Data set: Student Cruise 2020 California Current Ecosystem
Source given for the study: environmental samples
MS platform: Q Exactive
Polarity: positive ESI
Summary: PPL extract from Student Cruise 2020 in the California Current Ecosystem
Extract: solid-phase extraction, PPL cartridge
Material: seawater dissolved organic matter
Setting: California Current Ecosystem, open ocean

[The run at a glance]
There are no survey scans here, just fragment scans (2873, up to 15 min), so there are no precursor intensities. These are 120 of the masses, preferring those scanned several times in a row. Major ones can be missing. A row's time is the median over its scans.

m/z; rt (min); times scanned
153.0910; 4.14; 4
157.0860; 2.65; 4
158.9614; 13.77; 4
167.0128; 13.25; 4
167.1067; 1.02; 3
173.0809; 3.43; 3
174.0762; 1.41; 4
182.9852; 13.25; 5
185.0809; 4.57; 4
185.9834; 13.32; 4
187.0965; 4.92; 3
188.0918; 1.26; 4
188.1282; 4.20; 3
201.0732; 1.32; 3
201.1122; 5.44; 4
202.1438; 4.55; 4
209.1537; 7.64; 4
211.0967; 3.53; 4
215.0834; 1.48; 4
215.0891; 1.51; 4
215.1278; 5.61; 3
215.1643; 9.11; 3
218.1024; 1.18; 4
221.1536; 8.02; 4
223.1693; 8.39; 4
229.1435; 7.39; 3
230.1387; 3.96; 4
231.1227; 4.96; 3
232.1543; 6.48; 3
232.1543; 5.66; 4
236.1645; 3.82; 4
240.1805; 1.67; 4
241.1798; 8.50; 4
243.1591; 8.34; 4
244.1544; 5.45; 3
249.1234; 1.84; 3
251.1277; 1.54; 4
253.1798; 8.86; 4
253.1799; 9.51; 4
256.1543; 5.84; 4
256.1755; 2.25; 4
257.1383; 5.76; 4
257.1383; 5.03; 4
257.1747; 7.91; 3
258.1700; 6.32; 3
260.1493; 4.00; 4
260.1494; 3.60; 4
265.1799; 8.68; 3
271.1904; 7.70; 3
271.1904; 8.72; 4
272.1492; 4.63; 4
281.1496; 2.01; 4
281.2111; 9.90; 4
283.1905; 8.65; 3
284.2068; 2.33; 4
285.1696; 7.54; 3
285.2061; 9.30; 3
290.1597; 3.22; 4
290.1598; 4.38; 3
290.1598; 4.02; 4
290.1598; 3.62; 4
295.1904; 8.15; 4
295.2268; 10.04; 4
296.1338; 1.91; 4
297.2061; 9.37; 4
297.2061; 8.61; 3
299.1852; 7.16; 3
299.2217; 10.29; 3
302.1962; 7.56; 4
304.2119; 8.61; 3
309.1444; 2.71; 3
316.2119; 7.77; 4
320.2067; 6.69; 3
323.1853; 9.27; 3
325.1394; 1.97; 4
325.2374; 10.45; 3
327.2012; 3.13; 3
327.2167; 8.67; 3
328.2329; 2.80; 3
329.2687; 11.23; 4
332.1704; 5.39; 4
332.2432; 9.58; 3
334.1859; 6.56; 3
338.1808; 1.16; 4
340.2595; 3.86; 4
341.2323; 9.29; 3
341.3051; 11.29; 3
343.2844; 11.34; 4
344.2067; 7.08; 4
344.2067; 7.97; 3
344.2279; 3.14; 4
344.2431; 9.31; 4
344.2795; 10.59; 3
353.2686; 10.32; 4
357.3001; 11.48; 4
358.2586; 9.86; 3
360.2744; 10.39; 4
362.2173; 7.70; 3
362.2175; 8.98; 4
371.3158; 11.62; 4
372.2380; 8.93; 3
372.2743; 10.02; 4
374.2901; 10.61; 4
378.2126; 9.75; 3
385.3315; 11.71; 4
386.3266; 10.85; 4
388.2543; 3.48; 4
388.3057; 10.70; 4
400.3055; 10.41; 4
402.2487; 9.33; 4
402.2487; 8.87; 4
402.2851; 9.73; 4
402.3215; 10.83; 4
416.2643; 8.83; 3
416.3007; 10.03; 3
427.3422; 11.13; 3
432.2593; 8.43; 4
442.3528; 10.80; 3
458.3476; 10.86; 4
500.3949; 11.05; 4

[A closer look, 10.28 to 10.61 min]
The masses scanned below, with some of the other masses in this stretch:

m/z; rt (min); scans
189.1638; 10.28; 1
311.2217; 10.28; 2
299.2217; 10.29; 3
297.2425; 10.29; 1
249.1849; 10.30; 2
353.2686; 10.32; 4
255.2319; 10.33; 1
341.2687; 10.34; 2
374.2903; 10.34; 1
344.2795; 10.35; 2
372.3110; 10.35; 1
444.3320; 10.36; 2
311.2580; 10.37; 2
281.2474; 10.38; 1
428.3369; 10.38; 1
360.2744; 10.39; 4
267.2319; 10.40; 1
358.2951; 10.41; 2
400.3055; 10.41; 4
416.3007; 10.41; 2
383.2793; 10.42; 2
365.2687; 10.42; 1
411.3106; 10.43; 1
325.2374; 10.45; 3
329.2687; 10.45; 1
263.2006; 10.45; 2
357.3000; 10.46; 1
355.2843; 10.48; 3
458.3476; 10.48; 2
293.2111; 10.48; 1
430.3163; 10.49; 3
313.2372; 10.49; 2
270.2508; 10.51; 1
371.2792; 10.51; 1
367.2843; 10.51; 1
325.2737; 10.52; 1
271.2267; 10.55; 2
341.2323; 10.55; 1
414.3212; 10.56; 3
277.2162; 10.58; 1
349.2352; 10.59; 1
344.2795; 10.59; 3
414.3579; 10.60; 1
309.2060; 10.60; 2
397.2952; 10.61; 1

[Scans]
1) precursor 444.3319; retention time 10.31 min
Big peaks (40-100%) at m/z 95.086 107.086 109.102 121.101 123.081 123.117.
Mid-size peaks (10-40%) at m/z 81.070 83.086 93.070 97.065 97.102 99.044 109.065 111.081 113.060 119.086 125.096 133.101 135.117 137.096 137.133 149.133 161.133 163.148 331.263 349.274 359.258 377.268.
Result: Ion C24H46NO6+, likely [M+NH4]+ of C24H42O6; structure open. Estimated probability 0.92.
Peak assignments: 359.258 C23H35O3+ | 163.148 C12H19+ | 161.133 C12H17+ | 149.133 C11H17+ | 137.133 C10H17+ | 119.086 C9H11+ | 113.060 C6H9O2+ | 111.081 C7H11O+ | 109.102 C8H13+ | 109.065 C7H9O+ | 107.086 C8H11+ | 99.044 C5H7O2+ | 97.102 C7H13+ | 97.065 C6H9O+ | 95.086 C7H11+ | 93.070 C7H9+ | 83.086 C6H11+ | 81.070 C6H9+

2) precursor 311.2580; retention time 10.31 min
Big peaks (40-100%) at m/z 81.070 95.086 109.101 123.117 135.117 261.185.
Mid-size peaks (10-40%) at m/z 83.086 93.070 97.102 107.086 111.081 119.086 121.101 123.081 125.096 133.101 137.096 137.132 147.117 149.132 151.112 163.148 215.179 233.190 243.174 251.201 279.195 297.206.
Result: Ion formula C19H35O3+; adduct and structure open. Estimated probability 1.00.
Peak assignments: 251.201 C16H27O2+ | 233.190 C16H25O+ | 215.179 C16H23+ | 163.148 C12H19+ | 151.112 C10H15O+ | 149.132 C11H17+ | 147.117 C11H15+ | 137.132 C10H17+ | 119.086 C9H11+ | 111.081 C7H11O+ | 109.101 C8H13+ | 107.086 C8H11+ | 97.102 C7H13+ | 95.086 C7H11+ | 93.070 C7H9+ | 83.086 C6H11+ | 81.070 C6H9+

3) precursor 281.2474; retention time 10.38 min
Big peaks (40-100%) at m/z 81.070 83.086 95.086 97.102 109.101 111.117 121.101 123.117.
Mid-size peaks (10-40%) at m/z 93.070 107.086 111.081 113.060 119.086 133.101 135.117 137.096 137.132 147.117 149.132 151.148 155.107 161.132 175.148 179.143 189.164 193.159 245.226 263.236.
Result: Ion formula C18H33O2+; adduct and structure open. Estimated probability 1.00. Class: Fatty Acyls.
Peak assignments: 193.159 C13H21O+ | 179.143 C12H19O+ | 155.107 C9H15O2+ | 151.148 C11H19+ | 149.132 C11H17+ | 147.117 C11H15+ | 137.132 C10H17+ | 119.086 C9H11+ | 113.060 C6H9O2+ | 111.117 C8H15+ | 111.081 C7H11O+ | 109.101 C8H13+ | 107.086 C8H11+ | 97.102 C7H13+ | 95.086 C7H11+ | 93.070 C7H9+ | 83.086 C6H11+ | 81.070 C6H9+

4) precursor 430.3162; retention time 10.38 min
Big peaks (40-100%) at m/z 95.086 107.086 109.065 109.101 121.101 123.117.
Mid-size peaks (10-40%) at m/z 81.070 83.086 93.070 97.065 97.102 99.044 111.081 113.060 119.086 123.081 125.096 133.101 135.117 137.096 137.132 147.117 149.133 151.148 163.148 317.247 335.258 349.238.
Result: Ion C23H44NO6+, likely [M+NH4]+ of C23H40O6; structure open. Estimated probability 0.99.
Peak assignments: 349.238 C21H33O4+ | 163.148 C12H19+ | 151.148 C11H19+ | 149.133 C11H17+ | 147.117 C11H15+ | 137.132 C10H17+ | 119.086 C9H11+ | 113.060 C6H9O2+ | 111.081 C7H11O+ | 109.101 C8H13+ | 109.065 C7H9O+ | 107.086 C8H11+ | 99.044 C5H7O2+ | 97.102 C7H13+ | 97.065 C6H9O+ | 95.086 C7H11+ | 93.070 C7H9+ | 83.086 C6H11+ | 81.070 C6H9+

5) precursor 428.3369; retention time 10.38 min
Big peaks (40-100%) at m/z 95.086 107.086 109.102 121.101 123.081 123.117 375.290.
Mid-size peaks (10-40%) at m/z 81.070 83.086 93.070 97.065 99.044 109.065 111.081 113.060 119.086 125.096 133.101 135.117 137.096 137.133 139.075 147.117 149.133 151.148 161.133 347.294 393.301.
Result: Ion formula C24H46NO5+; adduct and structure open. Estimated probability 0.99.
Peak assignments: 393.301 C24H41O4+ | 375.290 C24H39O3+ | 161.133 C12H17+ | 151.148 C11H19+ | 149.133 C11H17+ | 147.117 C11H15+ | 139.075 C8H11O2+ | 137.133 C10H17+ | 119.086 C9H11+ | 113.060 C6H9O2+ | 111.081 C7H11O+ | 109.102 C8H13+ | 109.065 C7H9O+ | 107.086 C8H11+ | 99.044 C5H7O2+ | 97.065 C6H9O+ | 95.086 C7H11+ | 93.070 C7H9+ | 83.086 C6H11+ | 81.070 C6H9+

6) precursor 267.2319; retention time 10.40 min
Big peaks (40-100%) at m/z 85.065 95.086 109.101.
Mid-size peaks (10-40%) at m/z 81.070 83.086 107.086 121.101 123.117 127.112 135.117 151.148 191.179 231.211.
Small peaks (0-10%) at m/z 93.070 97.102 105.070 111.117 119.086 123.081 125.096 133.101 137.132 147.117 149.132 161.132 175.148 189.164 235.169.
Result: Ion formula C17H31O2+; adduct and structure open. Estimated probability 1.00.
Peak assignments: 231.211 C17H27+ | 191.179 C14H23+ | 189.164 C14H21+ | 151.148 C11H19+ | 149.132 C11H17+ | 137.132 C10H17+ | 127.112 C8H15O+ | 119.086 C9H11+ | 109.101 C8H13+ | 107.086 C8H11+ | 97.102 C7H13+ | 95.086 C7H11+ | 93.070 C7H9+ | 85.065 C5H9O+ | 83.086 C6H11+ | 81.070 C6H9+

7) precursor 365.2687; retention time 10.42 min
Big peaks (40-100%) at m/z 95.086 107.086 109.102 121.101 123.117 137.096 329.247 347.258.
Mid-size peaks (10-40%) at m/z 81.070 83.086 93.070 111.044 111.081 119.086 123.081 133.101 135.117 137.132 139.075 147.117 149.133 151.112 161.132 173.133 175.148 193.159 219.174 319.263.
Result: Ion formula C22H37O4+; adduct and structure open. Estimated probability 1.00.
Peak assignments: 219.174 C15H23O+ | 193.159 C13H21O+ | 175.148 C13H19+ | 173.133 C13H17+ | 161.132 C12H17+ | 151.112 C10H15O+ | 149.133 C11H17+ | 147.117 C11H15+ | 139.075 C8H11O2+ | 137.132 C10H17+ | 119.086 C9H11+ | 111.081 C7H11O+ | 111.044 C6H7O2+ | 109.102 C8H13+ | 107.086 C8H11+ | 95.086 C7H11+ | 93.070 C7H9+ | 83.086 C6H11+ | 81.070 C6H9+

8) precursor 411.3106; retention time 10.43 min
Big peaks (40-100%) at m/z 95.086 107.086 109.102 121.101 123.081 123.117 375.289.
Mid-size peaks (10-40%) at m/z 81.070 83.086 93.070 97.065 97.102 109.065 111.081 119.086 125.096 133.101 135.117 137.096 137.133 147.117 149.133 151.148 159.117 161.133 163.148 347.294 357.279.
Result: Ion C24H43O5+, likely [M+H]+ of C24H42O5; structure open. Estimated probability 0.85.
Peak assignments: 375.289 C24H39O3+ | 357.279 C24H37O2+ | 163.148 C12H19+ | 161.133 C12H17+ | 159.117 C12H15+ | 151.148 C11H19+ | 149.133 C11H17+ | 147.117 C11H15+ | 137.133 C10H17+ | 119.086 C9H11+ | 111.081 C7H11O+ | 109.102 C8H13+ | 109.065 C7H9O+ | 107.086 C8H11+ | 97.102 C7H13+ | 97.065 C6H9O+ | 95.086 C7H11+ | 93.070 C7H9+ | 83.086 C6H11+ | 81.070 C6H9+

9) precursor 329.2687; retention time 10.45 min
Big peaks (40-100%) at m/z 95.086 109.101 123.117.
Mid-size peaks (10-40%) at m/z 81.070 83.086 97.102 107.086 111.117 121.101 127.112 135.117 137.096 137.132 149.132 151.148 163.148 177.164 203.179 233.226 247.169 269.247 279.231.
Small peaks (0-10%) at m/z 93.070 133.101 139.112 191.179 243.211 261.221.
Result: Ion C19H37O4+, likely [M+H]+ of C19H36O4; structure open. Estimated probability 0.83.
Peak assignments: 243.211 C18H27+ | 233.226 C17H29+ | 177.164 C13H21+ | 163.148 C12H19+ | 151.148 C11H19+ | 149.132 C11H17+ | 139.112 C9H15O+ | 137.132 C10H17+ | 127.112 C8H15O+ | 111.117 C8H15+ | 109.101 C8H13+ | 107.086 C8H11+ | 97.102 C7H13+ | 95.086 C7H11+ | 93.070 C7H9+ | 83.086 C6H11+ | 81.070 C6H9+

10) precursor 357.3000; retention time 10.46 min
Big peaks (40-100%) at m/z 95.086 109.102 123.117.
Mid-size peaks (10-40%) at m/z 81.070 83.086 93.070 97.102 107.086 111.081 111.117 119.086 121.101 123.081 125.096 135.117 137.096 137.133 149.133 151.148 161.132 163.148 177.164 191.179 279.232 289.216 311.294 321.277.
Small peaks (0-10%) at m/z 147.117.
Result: Ion C21H41O4+, likely [M+H]+ of C21H40O4; structure open. Estimated probability 0.90.
Peak assignments: 191.179 C14H23+ | 177.164 C13H21+ | 163.148 C12H19+ | 161.132 C12H17+ | 151.148 C11H19+ | 149.133 C11H17+ | 147.117 C11H15+ | 137.133 C10H17+ | 119.086 C9H11+ | 111.117 C8H15+ | 111.081 C7H11O+ | 109.102 C8H13+ | 107.086 C8H11+ | 97.102 C7H13+ | 95.086 C7H11+ | 93.070 C7H9+ | 83.086 C6H11+ | 81.070 C6H9+

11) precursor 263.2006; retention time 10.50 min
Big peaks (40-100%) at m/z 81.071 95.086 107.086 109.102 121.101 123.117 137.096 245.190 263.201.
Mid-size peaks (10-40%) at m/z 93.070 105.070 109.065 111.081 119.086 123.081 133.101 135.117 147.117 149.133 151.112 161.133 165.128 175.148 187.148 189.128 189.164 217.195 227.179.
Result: Ion formula C17H27O2+; adduct and structure open. Estimated probability 1.00.
Peak assignments: 263.201 precursor | 245.190 C17H25O+ | 227.179 C17H23+ | 217.195 C16H25+ | 189.164 C14H21+ | 189.128 C13H17O+ | 187.148 C14H19+ | 175.148 C13H19+ | 165.128 C11H17O+ | 161.133 C12H17+ | 151.112 C10H15O+ | 149.133 C11H17+ | 147.117 C11H15+ | 119.086 C9H11+ | 111.081 C7H11O+ | 109.102 C8H13+ | 109.065 C7H9O+ | 107.086 C8H11+ | 105.070 C8H9+ | 95.086 C7H11+ | 93.070 C7H9+ | 81.071 C6H9+

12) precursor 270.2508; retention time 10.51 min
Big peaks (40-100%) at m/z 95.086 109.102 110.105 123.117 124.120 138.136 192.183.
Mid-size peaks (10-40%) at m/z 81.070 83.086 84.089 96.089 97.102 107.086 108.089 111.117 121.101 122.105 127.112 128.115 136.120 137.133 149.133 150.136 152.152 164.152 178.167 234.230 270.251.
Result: Ion formula probably C17H33O2+. The selected precursor is its M+1 isotope peak.

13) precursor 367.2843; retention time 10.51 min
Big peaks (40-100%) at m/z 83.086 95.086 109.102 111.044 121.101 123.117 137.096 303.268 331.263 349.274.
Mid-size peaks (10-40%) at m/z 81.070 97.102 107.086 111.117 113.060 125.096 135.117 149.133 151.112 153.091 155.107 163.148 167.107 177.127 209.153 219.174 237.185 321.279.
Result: Ion formula C22H39O4+; adduct and structure open. Estimated probability 0.99.
Peak assignments: 237.185 C15H25O2+ | 219.174 C15H23O+ | 209.153 C13H21O2+ | 177.127 C12H17O+ | 167.107 C10H15O2+ | 163.148 C12H19+ | 155.107 C9H15O2+ | 153.091 C9H13O2+ | 151.112 C10H15O+ | 149.133 C11H17+ | 113.060 C6H9O2+ | 111.117 C8H15+ | 111.044 C6H7O2+ | 109.102 C8H13+ | 107.086 C8H11+ | 97.102 C7H13+ | 95.086 C7H11+ | 83.086 C6H11+ | 81.070 C6H9+

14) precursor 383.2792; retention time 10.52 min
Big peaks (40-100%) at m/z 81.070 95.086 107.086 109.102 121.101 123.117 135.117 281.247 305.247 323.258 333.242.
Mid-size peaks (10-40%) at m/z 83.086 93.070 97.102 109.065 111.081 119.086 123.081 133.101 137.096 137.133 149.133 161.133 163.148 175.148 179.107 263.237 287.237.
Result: Ion formula C22H39O5+; adduct and structure open. Estimated probability 1.00.
Peak assignments: 281.247 C18H33O2+ | 263.237 C18H31O+ | 179.107 C11H15O2+ | 175.148 C13H19+ | 163.148 C12H19+ | 161.133 C12H17+ | 149.133 C11H17+ | 137.133 C10H17+ | 119.086 C9H11+ | 111.081 C7H11O+ | 109.102 C8H13+ | 109.065 C7H9O+ | 107.086 C8H11+ | 97.102 C7H13+ | 95.086 C7H11+ | 93.070 C7H9+ | 83.086 C6H11+ | 81.070 C6H9+

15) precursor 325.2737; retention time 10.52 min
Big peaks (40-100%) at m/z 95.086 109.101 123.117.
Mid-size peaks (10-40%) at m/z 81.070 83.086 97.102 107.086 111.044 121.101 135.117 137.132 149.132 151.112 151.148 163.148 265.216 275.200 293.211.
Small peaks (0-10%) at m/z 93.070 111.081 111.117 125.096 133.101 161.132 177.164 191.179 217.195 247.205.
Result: Ion formula C20H37O3+; adduct and structure open. Estimated probability 0.99.
Peak assignments: 191.179 C14H23+ | 177.164 C13H21+ | 163.148 C12H19+ | 161.132 C12H17+ | 151.148 C11H19+ | 151.112 C10H15O+ | 149.132 C11H17+ | 137.132 C10H17+ | 111.117 C8H15+ | 111.081 C7H11O+ | 111.044 C6H7O2+ | 109.101 C8H13+ | 107.086 C8H11+ | 97.102 C7H13+ | 95.086 C7H11+ | 93.070 C7H9+ | 83.086 C6H11+ | 81.070 C6H9+

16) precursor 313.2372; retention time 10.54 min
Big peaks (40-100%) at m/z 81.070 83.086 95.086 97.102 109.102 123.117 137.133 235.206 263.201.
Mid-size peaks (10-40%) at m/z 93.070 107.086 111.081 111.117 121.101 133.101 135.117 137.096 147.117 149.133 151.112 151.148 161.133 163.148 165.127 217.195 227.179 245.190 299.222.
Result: Ion formula C18H33O4+; adduct and structure open. Estimated probability 1.00.
Peak assignments: 263.201 C17H27O2+ | 245.190 C17H25O+ | 235.206 C16H27O+ | 227.179 C17H23+ | 217.195 C16H25+ | 165.127 C11H17O+ | 163.148 C12H19+ | 161.133 C12H17+ | 151.148 C11H19+ | 151.112 C10H15O+ | 149.133 C11H17+ | 147.117 C11H15+ | 137.133 C10H17+ | 111.117 C8H15+ | 111.081 C7H11O+ | 109.102 C8H13+ | 107.086 C8H11+ | 97.102 C7H13+ | 95.086 C7H11+ | 93.070 C7H9+ | 83.086 C6H11+ | 81.070 C6H9+

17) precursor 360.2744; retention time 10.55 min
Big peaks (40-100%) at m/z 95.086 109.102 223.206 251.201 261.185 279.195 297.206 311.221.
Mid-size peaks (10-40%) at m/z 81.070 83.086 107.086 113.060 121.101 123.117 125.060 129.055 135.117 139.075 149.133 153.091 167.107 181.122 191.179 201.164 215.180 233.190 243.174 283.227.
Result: Ion C19H38NO5+, likely [M+NH4]+ of C19H34O5; structure open. Estimated probability 0.94.
Peak assignments: 297.206 C17H29O4+ | 283.227 C17H31O3+ | 279.195 C17H27O3+ | 261.185 C17H25O2+ | 251.201 C16H27O2+ | 243.174 C17H23O+ | 233.190 C16H25O+ | 223.206 C15H27O+ | 215.180 C16H23+ | 191.179 C14H23+ | 181.122 C11H17O2+ | 167.107 C10H15O2+ | 153.091 C9H13O2+ | 149.133 C11H17+ | 139.075 C8H11O2+ | 129.055 C6H9O3+ | 125.060 C7H9O2+ | 113.060 C6H9O2+ | 109.102 C8H13+ | 107.086 C8H11+ | 95.086 C7H11+ | 83.086 C6H11+ | 81.070 C6H9+

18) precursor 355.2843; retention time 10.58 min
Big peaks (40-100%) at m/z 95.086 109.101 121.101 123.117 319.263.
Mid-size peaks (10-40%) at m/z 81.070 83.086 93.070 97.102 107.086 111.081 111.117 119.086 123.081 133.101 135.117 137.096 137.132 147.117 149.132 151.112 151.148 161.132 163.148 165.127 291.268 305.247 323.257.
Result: Level 3: related to FA 20:2, with +CH2O2 (+46.0055 Da). So [M+H]+ of C21H38O4. The formula is firmer than the structure.
Peak assignments: 163.148 C12H19+ | 161.132 C12H17+ | 151.148 C11H19+ | 151.112 C10H15O+ | 149.132 C11H17+ | 147.117 C11H15+ | 137.132 C10H17+ | 119.086 C9H11+ | 111.117 C8H15+ | 111.081 C7H11O+ | 109.101 C8H13+ | 107.086 C8H11+ | 97.102 C7H13+ | 95.086 C7H11+ | 93.070 C7H9+ | 83.086 C6H11+ | 81.070 C6H9+

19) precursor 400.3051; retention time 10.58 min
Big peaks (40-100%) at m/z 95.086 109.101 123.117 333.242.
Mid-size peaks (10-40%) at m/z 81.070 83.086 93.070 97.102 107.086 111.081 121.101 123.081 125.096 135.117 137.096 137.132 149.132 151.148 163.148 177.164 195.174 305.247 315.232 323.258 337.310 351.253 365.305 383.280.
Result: Ion C22H42NO5+, likely [M+NH4]+ of C22H38O5; structure open. Estimated probability 0.98.
Peak assignments: 383.280 C22H39O5+ | 195.174 C13H23O+ | 177.164 C13H21+ | 163.148 C12H19+ | 151.148 C11H19+ | 149.132 C11H17+ | 137.132 C10H17+ | 111.081 C7H11O+ | 109.101 C8H13+ | 107.086 C8H11+ | 97.102 C7H13+ | 95.086 C7H11+ | 93.070 C7H9+ | 83.086 C6H11+ | 81.070 C6H9+

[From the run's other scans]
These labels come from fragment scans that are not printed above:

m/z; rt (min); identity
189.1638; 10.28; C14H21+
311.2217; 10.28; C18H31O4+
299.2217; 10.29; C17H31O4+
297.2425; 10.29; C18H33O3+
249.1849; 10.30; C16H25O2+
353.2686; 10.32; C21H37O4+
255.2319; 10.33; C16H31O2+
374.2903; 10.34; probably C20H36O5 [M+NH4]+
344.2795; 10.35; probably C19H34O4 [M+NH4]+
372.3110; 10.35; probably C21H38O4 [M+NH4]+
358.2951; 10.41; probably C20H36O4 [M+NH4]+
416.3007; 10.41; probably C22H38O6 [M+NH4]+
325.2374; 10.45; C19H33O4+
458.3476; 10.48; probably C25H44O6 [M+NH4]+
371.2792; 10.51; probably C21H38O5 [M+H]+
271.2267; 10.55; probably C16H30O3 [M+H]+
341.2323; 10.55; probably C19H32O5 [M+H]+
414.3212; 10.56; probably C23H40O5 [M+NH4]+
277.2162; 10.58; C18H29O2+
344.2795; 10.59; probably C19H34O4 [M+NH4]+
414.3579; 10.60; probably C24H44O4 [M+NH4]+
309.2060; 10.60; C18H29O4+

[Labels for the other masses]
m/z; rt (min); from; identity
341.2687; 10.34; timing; probably [M+H]+ of the molecule that gives 358.2951 (C20H36O4)
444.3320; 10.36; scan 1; probably C24H42O6 [M+NH4]+
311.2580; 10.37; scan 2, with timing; probably [M+H-H2O]+ of the molecule that gives 329.2687 (C19H36O4)
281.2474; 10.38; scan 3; C18H33O2+
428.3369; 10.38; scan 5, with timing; probably [M+NH4]+ of the molecule that gives 411.3106 (C24H42O5)
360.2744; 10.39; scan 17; probably C19H34O5 [M+NH4]+
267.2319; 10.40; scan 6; C17H31O2+
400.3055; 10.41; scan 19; probably C22H38O5 [M+NH4]+
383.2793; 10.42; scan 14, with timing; probably [M+H]+ of the molecule that gives 400.3055 (C22H38O5)
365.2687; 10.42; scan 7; C22H37O4+
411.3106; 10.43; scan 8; probably C24H42O5 [M+H]+
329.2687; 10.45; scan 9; probably C19H36O4 [M+H]+
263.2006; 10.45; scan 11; C17H27O2+
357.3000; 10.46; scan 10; probably C21H40O4 [M+H]+
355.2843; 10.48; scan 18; probably C21H38O4 [M+H]+
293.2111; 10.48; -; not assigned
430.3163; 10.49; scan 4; probably C23H40O6 [M+NH4]+
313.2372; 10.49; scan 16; C18H33O4+
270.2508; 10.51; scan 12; perhaps an isotope peak of C17H33O2+
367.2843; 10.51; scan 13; C22H39O4+
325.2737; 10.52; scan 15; C20H37O3+
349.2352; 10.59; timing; probably [M+Na]+ of the molecule that gives 344.2795 (C19H34O4)
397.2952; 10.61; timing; probably [M+H]+ of the molecule that gives 414.3212 (C23H40O5)

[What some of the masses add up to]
- At 10.41 min, 2 masses probably come from one molecule, C20H36O4: 358.2951 [M+NH4]+ and 341.2687 [M+H]+.
- At 10.41 min, 2 masses probably come from one molecule, C22H38O5: 400.3055 [M+NH4]+ and 383.2793 [M+H]+.
- At 10.43 min, 2 masses probably come from one molecule, C24H42O5: 411.3106 [M+H]+ and 428.3369 [M+NH4]+.
- At 10.45 min, 2 masses probably come from one molecule, C19H36O4: 329.2687 [M+H]+ and 311.2580 [M+H-H2O]+.
- At 10.56 min, 2 masses probably come from one molecule, C23H40O5: 414.3212 [M+NH4]+ and 397.2952 [M+H]+.
- At 10.59 min, 2 masses probably come from one molecule, C19H34O4: 344.2795 [M+NH4]+ and 349.2352 [M+Na]+.